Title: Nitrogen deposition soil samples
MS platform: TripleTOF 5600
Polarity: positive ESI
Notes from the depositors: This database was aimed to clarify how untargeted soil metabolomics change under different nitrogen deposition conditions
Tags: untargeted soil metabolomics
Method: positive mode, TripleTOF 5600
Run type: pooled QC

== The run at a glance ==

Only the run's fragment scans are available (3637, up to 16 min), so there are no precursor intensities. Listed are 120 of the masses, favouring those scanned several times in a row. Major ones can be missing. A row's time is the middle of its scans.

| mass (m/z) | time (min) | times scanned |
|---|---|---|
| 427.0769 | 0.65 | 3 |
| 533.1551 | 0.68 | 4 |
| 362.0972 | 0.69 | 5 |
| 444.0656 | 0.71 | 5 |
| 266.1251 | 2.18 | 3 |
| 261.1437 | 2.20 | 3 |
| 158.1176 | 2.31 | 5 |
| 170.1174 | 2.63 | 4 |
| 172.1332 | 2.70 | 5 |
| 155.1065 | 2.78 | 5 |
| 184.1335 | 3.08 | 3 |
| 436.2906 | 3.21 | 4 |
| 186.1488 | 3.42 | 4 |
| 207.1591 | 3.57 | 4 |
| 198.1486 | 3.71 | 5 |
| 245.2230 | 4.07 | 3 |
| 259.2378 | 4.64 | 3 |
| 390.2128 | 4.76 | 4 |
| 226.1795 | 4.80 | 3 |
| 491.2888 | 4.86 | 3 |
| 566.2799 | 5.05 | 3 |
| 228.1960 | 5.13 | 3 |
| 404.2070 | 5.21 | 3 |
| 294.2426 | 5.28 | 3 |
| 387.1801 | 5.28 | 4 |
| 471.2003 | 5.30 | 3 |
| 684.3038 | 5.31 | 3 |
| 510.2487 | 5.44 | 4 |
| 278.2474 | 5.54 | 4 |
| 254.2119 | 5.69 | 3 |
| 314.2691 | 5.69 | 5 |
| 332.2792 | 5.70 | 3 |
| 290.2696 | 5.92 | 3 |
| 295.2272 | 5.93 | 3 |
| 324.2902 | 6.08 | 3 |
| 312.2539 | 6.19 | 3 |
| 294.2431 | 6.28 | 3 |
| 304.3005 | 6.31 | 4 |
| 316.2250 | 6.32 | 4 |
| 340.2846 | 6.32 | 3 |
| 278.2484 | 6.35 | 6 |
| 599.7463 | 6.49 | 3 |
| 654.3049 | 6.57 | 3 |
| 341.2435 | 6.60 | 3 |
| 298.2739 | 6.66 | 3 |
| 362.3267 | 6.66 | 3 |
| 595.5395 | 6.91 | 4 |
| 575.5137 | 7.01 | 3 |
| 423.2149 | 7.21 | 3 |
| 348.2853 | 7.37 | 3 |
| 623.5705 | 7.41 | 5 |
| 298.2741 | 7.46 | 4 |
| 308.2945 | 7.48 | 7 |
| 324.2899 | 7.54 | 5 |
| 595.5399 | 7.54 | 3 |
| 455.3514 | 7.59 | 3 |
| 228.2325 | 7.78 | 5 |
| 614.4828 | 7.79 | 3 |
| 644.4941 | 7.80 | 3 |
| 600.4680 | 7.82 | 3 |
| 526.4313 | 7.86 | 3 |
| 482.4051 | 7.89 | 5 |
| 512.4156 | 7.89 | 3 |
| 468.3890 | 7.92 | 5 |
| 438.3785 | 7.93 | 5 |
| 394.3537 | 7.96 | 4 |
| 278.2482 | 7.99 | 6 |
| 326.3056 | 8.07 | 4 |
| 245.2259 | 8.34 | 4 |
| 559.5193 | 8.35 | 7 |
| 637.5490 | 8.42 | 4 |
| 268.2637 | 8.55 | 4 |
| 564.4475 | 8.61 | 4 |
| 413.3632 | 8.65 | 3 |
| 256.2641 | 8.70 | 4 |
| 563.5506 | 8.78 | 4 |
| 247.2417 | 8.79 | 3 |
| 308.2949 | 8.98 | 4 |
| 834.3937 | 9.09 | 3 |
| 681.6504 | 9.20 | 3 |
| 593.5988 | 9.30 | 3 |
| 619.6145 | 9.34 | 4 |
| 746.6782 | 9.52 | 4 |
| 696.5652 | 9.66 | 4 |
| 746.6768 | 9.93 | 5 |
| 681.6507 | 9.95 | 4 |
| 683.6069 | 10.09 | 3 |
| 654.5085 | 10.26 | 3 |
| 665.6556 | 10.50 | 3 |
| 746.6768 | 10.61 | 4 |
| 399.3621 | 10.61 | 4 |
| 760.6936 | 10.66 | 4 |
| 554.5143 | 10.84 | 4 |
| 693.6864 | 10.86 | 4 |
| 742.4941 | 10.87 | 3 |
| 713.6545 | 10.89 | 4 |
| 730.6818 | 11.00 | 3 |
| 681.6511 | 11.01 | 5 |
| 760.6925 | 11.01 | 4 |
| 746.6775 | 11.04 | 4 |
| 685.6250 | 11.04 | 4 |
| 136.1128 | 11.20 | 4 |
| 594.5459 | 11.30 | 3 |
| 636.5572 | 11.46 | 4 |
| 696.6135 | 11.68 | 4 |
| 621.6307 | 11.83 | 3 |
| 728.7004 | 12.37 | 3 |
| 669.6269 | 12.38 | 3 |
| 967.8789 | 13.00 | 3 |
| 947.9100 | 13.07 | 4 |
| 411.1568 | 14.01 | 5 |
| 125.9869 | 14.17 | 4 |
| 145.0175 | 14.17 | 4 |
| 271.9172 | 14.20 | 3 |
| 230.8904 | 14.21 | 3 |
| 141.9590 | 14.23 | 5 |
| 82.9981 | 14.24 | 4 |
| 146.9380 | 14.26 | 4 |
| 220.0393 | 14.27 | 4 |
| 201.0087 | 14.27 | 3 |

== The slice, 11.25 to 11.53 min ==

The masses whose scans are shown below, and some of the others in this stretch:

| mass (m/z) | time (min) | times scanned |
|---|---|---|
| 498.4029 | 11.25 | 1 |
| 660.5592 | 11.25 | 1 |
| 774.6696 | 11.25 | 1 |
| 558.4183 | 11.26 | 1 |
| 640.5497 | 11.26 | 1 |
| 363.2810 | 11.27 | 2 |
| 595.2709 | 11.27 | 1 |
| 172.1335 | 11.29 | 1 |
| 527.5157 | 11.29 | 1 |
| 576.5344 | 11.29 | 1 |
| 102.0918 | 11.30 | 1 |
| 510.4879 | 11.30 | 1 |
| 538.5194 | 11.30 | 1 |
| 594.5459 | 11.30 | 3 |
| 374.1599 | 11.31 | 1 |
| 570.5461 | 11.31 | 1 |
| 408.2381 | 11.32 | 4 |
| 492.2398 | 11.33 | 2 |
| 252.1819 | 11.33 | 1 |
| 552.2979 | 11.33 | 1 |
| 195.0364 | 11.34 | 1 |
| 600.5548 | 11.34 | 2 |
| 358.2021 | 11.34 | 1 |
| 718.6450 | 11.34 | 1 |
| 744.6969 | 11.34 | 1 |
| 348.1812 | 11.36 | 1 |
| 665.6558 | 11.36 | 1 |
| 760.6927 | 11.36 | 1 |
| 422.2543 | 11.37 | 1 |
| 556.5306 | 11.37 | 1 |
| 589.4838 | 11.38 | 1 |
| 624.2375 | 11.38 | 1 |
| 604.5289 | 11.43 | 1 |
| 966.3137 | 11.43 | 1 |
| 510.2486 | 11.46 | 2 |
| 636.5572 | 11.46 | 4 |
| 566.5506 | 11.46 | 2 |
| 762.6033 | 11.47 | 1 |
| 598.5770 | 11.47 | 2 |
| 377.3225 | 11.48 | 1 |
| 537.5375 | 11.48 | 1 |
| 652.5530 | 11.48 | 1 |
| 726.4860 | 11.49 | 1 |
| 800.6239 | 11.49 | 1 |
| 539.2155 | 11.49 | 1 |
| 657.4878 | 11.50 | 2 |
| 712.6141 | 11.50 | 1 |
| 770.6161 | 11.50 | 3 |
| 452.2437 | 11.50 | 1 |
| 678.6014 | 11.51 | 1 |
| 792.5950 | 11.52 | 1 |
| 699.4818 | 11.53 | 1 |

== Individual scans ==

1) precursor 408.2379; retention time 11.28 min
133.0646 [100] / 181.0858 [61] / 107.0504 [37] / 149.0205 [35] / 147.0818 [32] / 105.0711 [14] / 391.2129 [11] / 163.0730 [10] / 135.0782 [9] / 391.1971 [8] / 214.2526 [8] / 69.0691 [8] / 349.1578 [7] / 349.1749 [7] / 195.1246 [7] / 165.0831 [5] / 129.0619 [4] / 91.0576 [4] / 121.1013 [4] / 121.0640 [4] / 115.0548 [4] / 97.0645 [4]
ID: Ion C22H34NO6+, likely [M+NH4]+ of C22H30O6; structure open. (p = 0.97).
Assigned peaks:
- 69.0691 = C5H9+
- 105.0711 = C8H9+
- 107.0504 = C7H7O+
- 115.0548 = C9H7+
- 121.0640 = C8H9O+
- 121.1013 = C9H13+
- 133.0646 = C9H9O+
- 147.0818 = C10H11O+
- 181.0858 = C10H13O3+
- 391.2129 = C22H31O6+ loss of NH3

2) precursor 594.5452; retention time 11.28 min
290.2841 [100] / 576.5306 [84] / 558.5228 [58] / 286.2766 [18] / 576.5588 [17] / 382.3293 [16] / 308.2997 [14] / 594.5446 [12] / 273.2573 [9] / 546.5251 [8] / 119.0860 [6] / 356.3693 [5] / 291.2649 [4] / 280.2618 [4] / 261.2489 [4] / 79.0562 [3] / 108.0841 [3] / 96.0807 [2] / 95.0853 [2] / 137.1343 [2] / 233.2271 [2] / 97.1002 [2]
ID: Probably Cer 37:2;O3, C37H71NO4, as [M+H]+. (p = 0.87).
Assigned peaks:
- 119.0860 = C9H11+
- 273.2573 = C20H33+
- 280.2618 = C18H34NO+
- 286.2766 = C17H36NO2+
- 290.2841 = C20H36N+
- 382.3293 = C23H44NO3+
- 546.5251 = C36H68NO2+ loss of CH4O2
- 558.5228 = C37H68NO2+ loss of 2 H2O
- 594.5446 = precursor

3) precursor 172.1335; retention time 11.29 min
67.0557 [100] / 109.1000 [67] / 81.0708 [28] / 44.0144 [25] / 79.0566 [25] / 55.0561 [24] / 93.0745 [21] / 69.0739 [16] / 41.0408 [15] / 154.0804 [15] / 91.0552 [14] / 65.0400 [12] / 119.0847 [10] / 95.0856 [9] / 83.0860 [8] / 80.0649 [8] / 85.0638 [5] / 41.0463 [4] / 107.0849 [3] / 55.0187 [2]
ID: Ion formula C9H18NO2+; adduct and structure open. A better scan would help confirm this.

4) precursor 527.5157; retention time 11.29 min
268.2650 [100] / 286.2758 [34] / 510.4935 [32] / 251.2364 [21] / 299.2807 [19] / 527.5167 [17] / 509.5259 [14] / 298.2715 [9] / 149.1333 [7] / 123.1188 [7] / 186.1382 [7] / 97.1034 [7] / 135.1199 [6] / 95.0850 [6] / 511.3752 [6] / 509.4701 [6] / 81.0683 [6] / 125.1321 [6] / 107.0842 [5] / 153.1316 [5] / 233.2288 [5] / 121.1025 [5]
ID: Ion formula probably C32H67N2O3+. A better scan would help confirm this. (p = 0.78).
Assigned peaks:
- 95.0850 = C7H11+
- 121.1025 = C9H13+
- 125.1321 = C9H17+
- 149.1333 = C11H17+
- 251.2364 = C17H31O+
- 268.2650 = C17H34NO+
- 286.2758 = C17H36NO2+
- 527.5167 = precursor

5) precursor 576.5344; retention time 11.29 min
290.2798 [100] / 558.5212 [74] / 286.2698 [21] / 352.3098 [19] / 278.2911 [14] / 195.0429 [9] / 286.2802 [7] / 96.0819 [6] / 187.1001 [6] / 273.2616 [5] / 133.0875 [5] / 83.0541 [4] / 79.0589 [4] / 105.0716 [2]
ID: Elutes with scan 2, and the two masses fit one molecule, C37H71NO4, as [M+H]+ there and [M+H-H2O]+ here. The ion is then C37H70NO3+.

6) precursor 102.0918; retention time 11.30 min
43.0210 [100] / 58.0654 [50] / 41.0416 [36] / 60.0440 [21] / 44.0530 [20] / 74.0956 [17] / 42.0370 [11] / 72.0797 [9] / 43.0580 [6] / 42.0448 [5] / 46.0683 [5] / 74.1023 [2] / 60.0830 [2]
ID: Ion formula C5H12NO+; adduct and structure open. Some main peaks are unassigned, so the spectrum may be mixed.

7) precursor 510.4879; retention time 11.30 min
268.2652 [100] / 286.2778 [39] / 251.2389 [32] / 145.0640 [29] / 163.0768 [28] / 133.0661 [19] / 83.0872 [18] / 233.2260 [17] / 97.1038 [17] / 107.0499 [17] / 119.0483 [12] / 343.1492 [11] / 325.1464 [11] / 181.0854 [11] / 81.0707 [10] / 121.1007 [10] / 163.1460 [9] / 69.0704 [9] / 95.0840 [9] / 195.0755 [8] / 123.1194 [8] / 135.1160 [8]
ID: Ion C32H64NO3+, likely [M+H]+ of C32H63NO3; structure open. (p = 0.75).
Assigned peaks:
- 69.0704 = C5H9+
- 81.0707 = C6H9+
- 107.0499 = C7H7O+
- 119.0483 = C8H7O+
- 121.1007 = C9H13+
- 133.0661 = C9H9O+
- 135.1160 = C10H15+
- 233.2260 = C17H29+
- 251.2389 = C17H31O+
- 268.2652 = C17H34NO+

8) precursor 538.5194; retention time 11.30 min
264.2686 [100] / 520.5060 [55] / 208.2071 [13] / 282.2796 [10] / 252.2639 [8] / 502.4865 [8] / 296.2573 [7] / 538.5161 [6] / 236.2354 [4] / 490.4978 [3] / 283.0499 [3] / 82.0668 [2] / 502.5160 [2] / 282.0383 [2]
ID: Lipid: Cer 18:1;O2/16:0 (C34H67NO3, [M+H]+).
Assigned peaks:
- 208.2071 = C14H26N+
- 264.2686 = C18H34N+
- 282.2796 = C18H36NO+
- 296.2573 = C18H34NO2+
- 520.5060 = C34H66NO2+ loss of H2O
- 538.5161 = precursor

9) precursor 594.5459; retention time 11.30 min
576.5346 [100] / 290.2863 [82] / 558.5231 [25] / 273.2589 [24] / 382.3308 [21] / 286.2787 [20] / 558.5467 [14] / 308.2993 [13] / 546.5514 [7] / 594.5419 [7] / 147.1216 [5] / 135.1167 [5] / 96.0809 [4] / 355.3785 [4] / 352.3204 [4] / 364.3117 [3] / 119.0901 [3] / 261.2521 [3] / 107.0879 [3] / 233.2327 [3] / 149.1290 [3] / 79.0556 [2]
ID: Probably Cer 37:2;O3, C37H71NO4, as [M+H]+. (p = 0.87).
Assigned peaks:
- 135.1167 = C10H15+
- 273.2589 = C20H33+
- 290.2863 = C20H36N+
- 382.3308 = C23H44NO3+
- 558.5231 = C37H68NO2+ loss of 2 H2O
- 576.5346 = C37H70NO3+ loss of H2O
- 594.5419 = precursor

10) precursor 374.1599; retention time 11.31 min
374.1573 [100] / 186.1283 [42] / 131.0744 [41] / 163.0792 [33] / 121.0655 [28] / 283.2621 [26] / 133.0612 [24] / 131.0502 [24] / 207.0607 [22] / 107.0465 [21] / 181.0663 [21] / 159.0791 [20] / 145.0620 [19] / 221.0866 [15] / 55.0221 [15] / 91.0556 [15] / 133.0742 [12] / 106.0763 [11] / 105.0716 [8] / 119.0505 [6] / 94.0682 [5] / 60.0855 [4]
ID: Ion C20H24NO6+, likely [M+H]+ of C20H23NO6; structure open.

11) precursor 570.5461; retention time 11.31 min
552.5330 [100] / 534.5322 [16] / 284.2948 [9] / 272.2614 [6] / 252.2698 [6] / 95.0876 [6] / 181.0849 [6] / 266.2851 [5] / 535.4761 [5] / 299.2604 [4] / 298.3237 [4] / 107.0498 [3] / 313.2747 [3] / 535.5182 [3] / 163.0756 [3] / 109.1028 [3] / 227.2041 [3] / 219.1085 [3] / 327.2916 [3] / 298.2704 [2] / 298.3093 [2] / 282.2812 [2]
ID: Probably Cer 35:0;O3, C35H71NO4, as [M+H]+. (p = 0.75).
Assigned peaks:
- 252.2698 = C17H34N+
- 266.2851 = C18H36N+
- 284.2948 = C18H38NO+
- 552.5330 = C35H70NO3+ loss of H2O

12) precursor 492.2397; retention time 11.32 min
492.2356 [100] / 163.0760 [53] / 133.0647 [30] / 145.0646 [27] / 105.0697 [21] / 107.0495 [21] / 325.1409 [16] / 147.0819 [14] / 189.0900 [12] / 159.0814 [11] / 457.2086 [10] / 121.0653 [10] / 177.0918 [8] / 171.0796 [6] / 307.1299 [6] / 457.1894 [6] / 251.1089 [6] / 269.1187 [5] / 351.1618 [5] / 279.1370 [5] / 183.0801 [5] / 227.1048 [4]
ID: Ion C29H34NO6+, likely [M+NH4]+ of C29H30O6; structure open. (p = 0.94).
Assigned peaks:
- 105.0697 = C8H9+
- 107.0495 = C7H7O+
- 121.0653 = C8H9O+
- 133.0647 = C9H9O+
- 145.0646 = C10H9O+
- 159.0814 = C11H11O+
- 163.0760 = C10H11O2+
- 171.0796 = C12H11O+
- 177.0918 = C11H13O2+
- 183.0801 = C13H11O+
- 189.0900 = C12H13O2+
- 251.1089 = C17H15O2+
- 269.1187 = C17H17O3+
- 279.1370 = C19H19O2+
- 351.1618 = C22H23O4+
- 492.2356 = precursor
Possible structures for C29H30O6 [M+NH4]+ (probability):
- c1ccc(OCC2CO2)c(Cc2cccc(Cc3ccccc3OCC3CO3)c2OCC2CO2)c1 (0.09)
- CC(c1ccc(OCC2CO2)cc1)(c1ccc(OCC2CO2)cc1)c1ccc(OCC2CO2)cc1 (0.06)
- c1cc(OCC2CO2)ccc1Cc1ccc(Cc2ccc(OCC3CO3)cc2)c(OCC2CO2)c1 (0.04)
- something else (0.81)

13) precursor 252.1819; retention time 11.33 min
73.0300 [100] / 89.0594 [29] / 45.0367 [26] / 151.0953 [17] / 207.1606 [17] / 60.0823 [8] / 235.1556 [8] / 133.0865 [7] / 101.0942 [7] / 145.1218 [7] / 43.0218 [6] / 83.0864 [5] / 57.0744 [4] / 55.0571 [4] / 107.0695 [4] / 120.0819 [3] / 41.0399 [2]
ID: Precursor loses CH3NO to 207.1606. Fragments with one fitting formula: 89.0594 C4H9O2+. Possible markers: 89.0594 (polyethylene glycol unit).

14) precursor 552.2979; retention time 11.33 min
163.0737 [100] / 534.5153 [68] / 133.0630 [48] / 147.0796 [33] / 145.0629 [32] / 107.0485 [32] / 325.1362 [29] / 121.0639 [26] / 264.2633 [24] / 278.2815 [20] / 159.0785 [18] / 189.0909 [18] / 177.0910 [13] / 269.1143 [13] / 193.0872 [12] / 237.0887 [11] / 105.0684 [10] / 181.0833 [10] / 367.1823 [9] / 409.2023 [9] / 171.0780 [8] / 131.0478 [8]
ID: Unknown.

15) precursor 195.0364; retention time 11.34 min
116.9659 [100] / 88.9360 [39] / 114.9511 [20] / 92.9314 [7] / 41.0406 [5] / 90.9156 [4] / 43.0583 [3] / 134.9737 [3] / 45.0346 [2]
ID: Reads as inorganic or metal-containing ion. (p = 0.80)

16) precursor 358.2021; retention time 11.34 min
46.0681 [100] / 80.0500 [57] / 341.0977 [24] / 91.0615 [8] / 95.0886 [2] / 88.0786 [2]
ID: Ion formula probably C21H28NO4+. Some main peaks are unassigned, so the spectrum may be mixed.

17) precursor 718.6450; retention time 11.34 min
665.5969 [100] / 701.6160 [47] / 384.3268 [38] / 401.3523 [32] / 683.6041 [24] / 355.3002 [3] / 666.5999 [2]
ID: Ion C44H84N3O4+, likely [M+NH4]+ of C44H80N2O4; structure open. (p = 0.72).
Assigned peaks:
- 384.3268 = C26H42NO+
- 401.3523 = C26H45N2O+
- 665.5969 = C44H77N2O2+ loss of 2 H2O + NH3
- 683.6041 = C44H79N2O3+ loss of H2O + NH3
- 701.6160 = C44H81N2O4+ loss of NH3

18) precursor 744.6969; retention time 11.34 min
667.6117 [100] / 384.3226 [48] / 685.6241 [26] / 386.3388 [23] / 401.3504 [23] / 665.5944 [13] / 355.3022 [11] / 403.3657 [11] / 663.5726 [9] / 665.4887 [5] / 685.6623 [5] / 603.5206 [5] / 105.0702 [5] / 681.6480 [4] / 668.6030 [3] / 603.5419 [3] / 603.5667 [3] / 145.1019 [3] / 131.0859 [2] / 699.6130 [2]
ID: Precursor loses C3H9N to 685.6241. Formula candidates: C47H90N3O3+, score 0.10.

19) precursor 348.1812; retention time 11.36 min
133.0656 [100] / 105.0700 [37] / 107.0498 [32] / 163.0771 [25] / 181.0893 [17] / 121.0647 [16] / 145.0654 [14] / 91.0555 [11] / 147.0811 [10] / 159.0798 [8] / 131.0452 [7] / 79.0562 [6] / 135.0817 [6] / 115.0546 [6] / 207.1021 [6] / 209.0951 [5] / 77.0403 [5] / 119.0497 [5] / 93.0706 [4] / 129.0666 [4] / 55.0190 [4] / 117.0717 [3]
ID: Ion formula C19H26NO5+; adduct and structure open. (p = 1.00).
Assigned peaks:
- 55.0190 = C3H3O+
- 91.0555 = C7H7+
- 93.0706 = C7H9+
- 105.0700 = C8H9+
- 107.0498 = C7H7O+
- 115.0546 = C9H7+
- 119.0497 = C8H7O+
- 121.0647 = C8H9O+
- 133.0656 = C9H9O+
- 135.0817 = C9H11O+
- 145.0654 = C10H9O+
- 147.0811 = C10H11O+
- 159.0798 = C11H11O+
- 181.0893 = C13H11N+•
- 207.1021 = C12H15O3+

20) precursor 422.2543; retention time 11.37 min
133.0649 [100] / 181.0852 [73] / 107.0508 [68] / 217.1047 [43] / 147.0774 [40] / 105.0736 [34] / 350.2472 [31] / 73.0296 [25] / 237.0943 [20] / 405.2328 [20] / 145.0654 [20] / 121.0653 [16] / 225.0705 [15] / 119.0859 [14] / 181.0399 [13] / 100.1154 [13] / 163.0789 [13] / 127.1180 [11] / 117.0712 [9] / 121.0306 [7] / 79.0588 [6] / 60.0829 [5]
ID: Fragments with one fitting formula: 119.0859 C9H11+, 117.0712 C9H9+, 73.0296 C3H5O2+.

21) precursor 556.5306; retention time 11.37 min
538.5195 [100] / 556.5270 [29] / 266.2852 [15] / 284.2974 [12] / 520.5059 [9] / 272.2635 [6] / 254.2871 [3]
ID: Probably Cer 34:0;O3, C34H69NO4, as [M+H]+. (p = 0.88).
Assigned peaks:
- 266.2852 = C18H36N+
- 520.5059 = C34H66NO2+ loss of 2 H2O
- 538.5195 = C34H68NO3+ loss of H2O
- 556.5270 = precursor

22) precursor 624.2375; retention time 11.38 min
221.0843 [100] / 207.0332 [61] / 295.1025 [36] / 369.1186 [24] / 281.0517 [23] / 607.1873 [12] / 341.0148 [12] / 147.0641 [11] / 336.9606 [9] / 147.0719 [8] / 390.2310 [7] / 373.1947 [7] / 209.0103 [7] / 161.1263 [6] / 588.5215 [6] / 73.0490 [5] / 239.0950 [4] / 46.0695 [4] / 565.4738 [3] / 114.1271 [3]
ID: Reads as siloxane background ion. (p = 0.95)

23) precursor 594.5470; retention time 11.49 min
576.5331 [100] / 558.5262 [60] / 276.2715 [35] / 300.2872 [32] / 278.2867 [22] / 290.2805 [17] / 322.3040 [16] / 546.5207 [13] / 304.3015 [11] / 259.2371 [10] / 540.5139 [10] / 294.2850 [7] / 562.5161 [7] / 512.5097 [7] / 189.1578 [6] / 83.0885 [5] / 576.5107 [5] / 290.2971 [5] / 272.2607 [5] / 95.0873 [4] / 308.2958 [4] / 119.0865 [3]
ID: Probably Cer 37:2;O3, C37H71NO4, as [M+H]+. (p = 0.82).
Assigned peaks:
- 272.2607 = C16H34NO2+
- 278.2867 = C19H36N+
- 304.3015 = C21H38N+
- 540.5139 = C37H66NO+ loss of 3 H2O
- 546.5207 = C36H68NO2+ loss of CH4O2
- 558.5262 = C37H68NO2+ loss of 2 H2O
- 562.5161 = C36H68NO3+ loss of CH4O
- 576.5331 = C37H70NO3+ loss of H2O

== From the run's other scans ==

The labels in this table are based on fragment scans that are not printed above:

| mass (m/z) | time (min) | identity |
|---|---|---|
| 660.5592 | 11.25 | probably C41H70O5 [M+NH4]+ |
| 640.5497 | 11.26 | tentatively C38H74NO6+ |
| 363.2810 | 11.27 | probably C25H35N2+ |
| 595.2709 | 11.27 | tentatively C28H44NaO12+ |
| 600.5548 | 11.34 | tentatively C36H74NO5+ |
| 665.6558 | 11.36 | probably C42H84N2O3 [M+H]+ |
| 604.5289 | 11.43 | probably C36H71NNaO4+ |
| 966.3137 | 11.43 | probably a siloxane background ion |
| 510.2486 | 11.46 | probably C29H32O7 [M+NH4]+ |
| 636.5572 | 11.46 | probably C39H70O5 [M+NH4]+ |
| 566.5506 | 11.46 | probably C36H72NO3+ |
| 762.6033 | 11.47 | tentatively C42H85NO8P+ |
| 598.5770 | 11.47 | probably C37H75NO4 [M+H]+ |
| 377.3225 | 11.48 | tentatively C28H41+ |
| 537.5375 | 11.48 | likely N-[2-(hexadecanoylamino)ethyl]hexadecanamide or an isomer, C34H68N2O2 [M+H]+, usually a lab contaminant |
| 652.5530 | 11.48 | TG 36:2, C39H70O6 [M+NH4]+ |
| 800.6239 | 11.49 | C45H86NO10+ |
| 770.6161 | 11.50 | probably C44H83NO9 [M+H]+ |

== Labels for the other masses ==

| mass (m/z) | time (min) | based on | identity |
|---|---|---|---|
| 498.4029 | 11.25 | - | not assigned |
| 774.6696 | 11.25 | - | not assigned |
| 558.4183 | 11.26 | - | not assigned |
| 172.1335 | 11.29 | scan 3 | probably C9H18NO2+ |
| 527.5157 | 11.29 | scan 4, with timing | probably [M+NH4]+ of the molecule that gives 510.4879 (C32H63NO3) |
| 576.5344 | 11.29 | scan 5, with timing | probably [M+H-H2O]+ of the molecule that gives 594.5459 (likely Cer 37:2;O3) |
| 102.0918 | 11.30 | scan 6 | probably C5H12NO+ (the spectrum may be mixed) |
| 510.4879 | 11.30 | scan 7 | probably C32H63NO3 [M+H]+ |
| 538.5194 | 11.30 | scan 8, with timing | Cer 18:1;O2/16:0, C34H67NO3 [M+H]+, though it may just be [M+H-H2O]+ of the molecule that gives 556.5306 (likely Cer 34:0;O3) |
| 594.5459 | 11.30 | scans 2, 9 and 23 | likely Cer 37:2;O3, C37H71NO4 [M+H]+ |
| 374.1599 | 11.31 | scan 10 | probably C20H23NO6 [M+H]+ |
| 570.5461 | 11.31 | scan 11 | likely Cer 35:0;O3, C35H71NO4 [M+H]+ |
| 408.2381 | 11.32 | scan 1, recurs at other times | probably C22H30O6 [M+NH4]+ (perhaps background, or a peak's tail) |
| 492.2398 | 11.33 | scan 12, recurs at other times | probably C29H30O6 [M+NH4]+ (perhaps background, or a peak's tail) |
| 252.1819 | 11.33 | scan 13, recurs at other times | not assigned (perhaps background, or a peak's tail) |
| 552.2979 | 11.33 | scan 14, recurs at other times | not assigned (perhaps background, or a peak's tail) |
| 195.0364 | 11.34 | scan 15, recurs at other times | probably an inorganic or metal-containing ion (perhaps background, or a peak's tail) |
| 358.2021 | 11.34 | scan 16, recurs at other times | tentatively C21H28NO4+ (the spectrum may be mixed) (perhaps background, or a peak's tail) |
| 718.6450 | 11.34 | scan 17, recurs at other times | probably C44H80N2O4 [M+NH4]+ (perhaps background, or a peak's tail) |
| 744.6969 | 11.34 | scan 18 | not assigned |
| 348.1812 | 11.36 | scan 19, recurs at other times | C19H26NO5+ (perhaps background, or a peak's tail) |
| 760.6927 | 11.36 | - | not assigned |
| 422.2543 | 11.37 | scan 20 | not assigned |
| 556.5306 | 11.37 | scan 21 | likely Cer 34:0;O3, C34H69NO4 [M+H]+ |
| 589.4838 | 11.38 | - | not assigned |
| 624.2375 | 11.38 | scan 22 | probably a siloxane background ion |
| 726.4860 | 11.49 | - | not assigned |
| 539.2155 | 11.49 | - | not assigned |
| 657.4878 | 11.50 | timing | probably [M+K]+ of the molecule that gives 636.5572 (C39H70O5) |
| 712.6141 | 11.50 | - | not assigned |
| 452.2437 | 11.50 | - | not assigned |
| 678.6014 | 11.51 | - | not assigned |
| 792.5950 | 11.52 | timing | probably [M+Na]+ of the molecule that gives 770.6161 (C44H83NO9) |
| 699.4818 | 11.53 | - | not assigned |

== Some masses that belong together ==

- At 11.30 min, 2 masses probably come from one molecule, C32H63NO3: 510.4879 [M+H]+ and 527.5157 [M+NH4]+.
- At 11.30 min, 2 masses probably come from one molecule, likely Cer 37:2;O3 (C37H71NO4): 594.5459 [M+H]+ and 576.5344 [M+H-H2O]+.
- At 11.46 min, 2 masses probably come from one molecule, C39H70O5: 636.5572 [M+NH4]+ and 657.4878 [M+K]+.
- At 11.50 min, 2 masses probably come from one molecule, C44H83NO9: 770.6161 [M+H]+ and 792.5950 [M+Na]+.